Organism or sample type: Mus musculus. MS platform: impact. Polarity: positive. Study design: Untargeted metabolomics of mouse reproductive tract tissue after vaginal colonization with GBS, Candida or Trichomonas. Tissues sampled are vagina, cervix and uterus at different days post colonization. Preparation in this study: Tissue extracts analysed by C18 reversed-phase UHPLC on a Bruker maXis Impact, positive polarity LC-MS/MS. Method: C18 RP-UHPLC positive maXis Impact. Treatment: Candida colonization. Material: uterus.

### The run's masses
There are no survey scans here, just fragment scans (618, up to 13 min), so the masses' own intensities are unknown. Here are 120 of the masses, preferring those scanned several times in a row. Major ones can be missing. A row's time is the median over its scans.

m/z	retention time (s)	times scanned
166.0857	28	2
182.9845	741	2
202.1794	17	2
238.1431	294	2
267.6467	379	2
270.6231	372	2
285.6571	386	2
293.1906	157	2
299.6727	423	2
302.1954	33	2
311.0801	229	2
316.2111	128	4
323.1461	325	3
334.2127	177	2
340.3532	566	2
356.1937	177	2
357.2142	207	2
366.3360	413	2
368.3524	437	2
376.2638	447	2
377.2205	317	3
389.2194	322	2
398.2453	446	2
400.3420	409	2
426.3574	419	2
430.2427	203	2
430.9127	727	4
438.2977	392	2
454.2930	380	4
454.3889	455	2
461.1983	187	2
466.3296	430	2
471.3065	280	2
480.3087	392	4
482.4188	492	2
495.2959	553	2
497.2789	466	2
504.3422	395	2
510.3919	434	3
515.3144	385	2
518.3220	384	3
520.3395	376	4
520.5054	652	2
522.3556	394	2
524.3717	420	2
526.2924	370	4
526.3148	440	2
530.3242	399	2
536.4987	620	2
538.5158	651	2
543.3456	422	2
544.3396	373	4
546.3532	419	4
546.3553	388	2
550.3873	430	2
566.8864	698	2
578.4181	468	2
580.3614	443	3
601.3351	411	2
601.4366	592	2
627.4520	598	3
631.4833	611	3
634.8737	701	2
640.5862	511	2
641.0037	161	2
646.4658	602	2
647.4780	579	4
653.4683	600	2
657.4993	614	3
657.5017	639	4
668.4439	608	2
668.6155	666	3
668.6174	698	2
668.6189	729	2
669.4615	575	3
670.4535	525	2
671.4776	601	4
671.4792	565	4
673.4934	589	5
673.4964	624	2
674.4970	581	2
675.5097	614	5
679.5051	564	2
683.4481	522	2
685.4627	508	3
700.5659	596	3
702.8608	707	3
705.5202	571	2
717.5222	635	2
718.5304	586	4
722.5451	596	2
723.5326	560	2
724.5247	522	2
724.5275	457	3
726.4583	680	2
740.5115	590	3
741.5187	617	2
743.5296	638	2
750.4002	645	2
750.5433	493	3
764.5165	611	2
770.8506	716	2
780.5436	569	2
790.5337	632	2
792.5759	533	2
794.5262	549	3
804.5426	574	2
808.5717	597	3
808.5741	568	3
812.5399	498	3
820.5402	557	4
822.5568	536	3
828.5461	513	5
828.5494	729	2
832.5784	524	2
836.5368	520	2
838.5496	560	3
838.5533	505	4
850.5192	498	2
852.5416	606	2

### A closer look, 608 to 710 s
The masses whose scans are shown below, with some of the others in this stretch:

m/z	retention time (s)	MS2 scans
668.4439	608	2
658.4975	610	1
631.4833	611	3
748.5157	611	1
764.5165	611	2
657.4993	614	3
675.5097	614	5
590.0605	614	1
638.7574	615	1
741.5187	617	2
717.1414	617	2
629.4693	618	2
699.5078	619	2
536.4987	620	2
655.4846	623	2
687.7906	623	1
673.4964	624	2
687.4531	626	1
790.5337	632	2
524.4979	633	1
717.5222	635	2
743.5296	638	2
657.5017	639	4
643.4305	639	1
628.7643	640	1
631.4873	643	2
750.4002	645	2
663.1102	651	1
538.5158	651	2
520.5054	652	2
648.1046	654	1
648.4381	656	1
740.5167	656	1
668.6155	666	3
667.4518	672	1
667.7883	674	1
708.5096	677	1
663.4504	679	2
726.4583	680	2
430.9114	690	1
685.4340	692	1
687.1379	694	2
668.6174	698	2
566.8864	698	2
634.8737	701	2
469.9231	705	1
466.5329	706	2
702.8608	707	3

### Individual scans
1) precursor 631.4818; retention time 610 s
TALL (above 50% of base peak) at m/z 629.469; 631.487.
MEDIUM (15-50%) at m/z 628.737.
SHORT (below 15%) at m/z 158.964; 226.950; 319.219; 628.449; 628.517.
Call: Tentative formulas, best first: C34H68N2O6P+, score 0.11.

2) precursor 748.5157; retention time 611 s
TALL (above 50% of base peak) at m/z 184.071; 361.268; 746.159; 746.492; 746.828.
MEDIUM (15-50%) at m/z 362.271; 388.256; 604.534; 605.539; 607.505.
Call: No confident match or formula.

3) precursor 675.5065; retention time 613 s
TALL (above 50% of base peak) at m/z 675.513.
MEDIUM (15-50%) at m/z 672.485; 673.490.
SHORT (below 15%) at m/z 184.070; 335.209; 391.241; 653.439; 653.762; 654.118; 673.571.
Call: Tentative formulas, best first: C36H72N2O7P+, score 0.12.

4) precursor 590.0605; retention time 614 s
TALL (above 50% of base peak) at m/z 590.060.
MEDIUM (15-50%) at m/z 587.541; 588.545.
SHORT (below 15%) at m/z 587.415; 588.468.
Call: Likely inorganic or metal-containing ion. A better scan would help confirm this. (p = 0.77)

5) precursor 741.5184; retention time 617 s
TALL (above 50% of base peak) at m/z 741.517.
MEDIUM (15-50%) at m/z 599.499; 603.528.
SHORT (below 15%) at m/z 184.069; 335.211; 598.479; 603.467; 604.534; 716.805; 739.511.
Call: Unknown.

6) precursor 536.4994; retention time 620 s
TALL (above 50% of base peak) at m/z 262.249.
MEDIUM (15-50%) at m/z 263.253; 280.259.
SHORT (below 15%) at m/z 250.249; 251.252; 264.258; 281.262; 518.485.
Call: Tentative composition C34H66NO3+. A better scan would help confirm this. Much of the strong signal is not assigned to this ion.

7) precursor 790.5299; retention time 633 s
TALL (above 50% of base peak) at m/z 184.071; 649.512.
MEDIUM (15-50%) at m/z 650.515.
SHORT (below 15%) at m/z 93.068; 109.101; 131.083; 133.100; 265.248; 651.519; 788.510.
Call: Neutral losses: C2H8NO4P to 649.512. By mass alone: 109.101 C8H13+.

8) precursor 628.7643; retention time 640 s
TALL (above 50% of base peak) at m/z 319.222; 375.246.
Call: Likely inorganic or metal-containing ion. A better scan would help confirm this. (p = 0.78)

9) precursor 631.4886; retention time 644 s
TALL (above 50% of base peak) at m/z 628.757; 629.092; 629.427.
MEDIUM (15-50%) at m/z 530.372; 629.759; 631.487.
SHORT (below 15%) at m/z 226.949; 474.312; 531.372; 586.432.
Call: Tentative composition C37H68NaO6+. Much of the strong signal is not assigned to this ion.

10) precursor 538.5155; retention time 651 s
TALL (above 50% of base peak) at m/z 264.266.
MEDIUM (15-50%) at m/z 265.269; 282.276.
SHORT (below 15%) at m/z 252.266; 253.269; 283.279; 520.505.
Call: Composition C34H68NO3+; not identified further. A better scan would help confirm this. Much of the strong signal is not assigned to this ion.

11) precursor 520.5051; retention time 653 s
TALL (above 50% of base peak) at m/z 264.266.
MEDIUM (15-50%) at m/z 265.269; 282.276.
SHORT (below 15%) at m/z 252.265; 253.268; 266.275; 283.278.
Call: Tentative composition C34H66NO2+. This ion alone may not settle the call. Much of the strong signal is not assigned to this ion.

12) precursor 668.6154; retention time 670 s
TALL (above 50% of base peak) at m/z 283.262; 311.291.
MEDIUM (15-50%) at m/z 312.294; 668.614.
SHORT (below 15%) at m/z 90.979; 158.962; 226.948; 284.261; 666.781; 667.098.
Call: Tentative composition C41H82NO5+. A better scan would help confirm this.

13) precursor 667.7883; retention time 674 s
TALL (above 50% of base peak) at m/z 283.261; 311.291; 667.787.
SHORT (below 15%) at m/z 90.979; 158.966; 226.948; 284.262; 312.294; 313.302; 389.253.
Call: Likely inorganic or metal-containing ion. A better scan would help confirm this. (p = 0.78)

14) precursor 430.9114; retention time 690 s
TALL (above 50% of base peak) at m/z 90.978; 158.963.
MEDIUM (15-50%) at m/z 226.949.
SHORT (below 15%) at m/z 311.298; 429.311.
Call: Likely salt cluster ion. (p = 0.80)

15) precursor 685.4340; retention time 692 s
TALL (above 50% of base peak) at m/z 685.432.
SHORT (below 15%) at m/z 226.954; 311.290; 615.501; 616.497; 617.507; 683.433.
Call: Tentative composition C42H63NaO4P+. This ion alone may not settle the call.

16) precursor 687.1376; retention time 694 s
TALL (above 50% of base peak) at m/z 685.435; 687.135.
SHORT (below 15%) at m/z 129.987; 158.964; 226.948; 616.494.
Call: Likely inorganic or metal-containing ion. A better scan would help confirm this. (p = 0.78)

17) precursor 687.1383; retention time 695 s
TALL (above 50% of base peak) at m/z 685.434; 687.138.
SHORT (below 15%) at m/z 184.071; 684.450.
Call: Likely inorganic or metal-containing ion. A better scan would help confirm this. (p = 0.78)

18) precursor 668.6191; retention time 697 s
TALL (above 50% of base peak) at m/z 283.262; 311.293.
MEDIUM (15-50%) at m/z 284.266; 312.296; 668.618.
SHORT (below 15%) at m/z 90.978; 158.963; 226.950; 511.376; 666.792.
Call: Tentative formulas, best first: C41H82NO5+, score 0.71. Under C41H82NO5+: assigned product ions: 311.293 C20H39O2+, 283.262 C18H35O2+.

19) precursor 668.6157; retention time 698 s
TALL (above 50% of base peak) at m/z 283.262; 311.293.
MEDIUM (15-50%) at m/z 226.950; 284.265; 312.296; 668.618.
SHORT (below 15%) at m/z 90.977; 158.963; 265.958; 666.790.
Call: Tentative formulas, best first: C41H82NO5+, score 0.50. Under C41H82NO5+: fragments: 311.293 C20H39O2+, 283.262 C18H35O2+.

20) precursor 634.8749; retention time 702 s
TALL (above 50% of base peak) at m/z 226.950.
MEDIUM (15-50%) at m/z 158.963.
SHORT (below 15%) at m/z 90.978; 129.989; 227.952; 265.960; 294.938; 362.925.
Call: Likely salt cluster ion. (p = 0.80)

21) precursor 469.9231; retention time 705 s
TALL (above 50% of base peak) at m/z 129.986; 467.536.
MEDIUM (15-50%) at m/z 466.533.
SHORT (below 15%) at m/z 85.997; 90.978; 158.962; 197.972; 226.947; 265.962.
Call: Likely inorganic or metal-containing ion. (p = 0.80)

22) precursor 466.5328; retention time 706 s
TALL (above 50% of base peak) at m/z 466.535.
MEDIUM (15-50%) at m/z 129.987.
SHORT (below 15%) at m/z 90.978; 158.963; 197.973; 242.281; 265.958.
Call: Likely inorganic or metal-containing ion. (p = 0.80)

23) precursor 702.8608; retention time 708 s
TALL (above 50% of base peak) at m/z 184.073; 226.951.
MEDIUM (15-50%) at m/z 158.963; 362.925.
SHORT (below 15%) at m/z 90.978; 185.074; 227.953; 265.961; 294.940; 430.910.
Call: Likely salt cluster ion. A better scan would help confirm this. (p = 0.77)

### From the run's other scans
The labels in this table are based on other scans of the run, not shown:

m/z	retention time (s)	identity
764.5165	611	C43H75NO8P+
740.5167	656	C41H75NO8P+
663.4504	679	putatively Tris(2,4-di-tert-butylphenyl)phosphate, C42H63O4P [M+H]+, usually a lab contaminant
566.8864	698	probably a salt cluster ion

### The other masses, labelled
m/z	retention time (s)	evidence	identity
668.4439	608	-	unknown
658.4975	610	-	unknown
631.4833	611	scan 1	unknown
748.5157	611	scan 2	unknown
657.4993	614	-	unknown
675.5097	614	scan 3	unknown
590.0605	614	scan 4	probably an inorganic or metal-containing ion
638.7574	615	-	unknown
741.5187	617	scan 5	unknown
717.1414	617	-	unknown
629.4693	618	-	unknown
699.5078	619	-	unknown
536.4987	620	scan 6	tentatively C34H66NO3+ (the spectrum may be mixed)
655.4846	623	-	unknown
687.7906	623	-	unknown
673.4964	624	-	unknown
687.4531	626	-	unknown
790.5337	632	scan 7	unknown
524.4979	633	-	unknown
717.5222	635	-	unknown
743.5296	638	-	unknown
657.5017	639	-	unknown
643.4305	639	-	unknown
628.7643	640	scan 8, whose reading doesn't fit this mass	unknown
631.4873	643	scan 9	tentatively C37H68NaO6+ (the spectrum may be mixed)
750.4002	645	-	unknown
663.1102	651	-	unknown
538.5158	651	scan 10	probably C34H68NO3+ (the spectrum may be mixed)
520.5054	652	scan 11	tentatively C34H66NO2+ (the spectrum may be mixed)
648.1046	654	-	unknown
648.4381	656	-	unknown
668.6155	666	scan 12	tentatively C41H82NO5+
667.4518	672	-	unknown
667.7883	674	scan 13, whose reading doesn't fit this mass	unknown
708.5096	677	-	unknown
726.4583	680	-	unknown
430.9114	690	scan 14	probably a salt cluster ion
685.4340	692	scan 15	tentatively C42H63NaO4P+
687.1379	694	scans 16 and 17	probably an inorganic or metal-containing ion
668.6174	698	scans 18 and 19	unknown
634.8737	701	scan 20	probably a salt cluster ion
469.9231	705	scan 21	probably an inorganic or metal-containing ion
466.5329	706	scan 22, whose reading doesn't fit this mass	unknown
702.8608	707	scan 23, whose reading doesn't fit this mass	unknown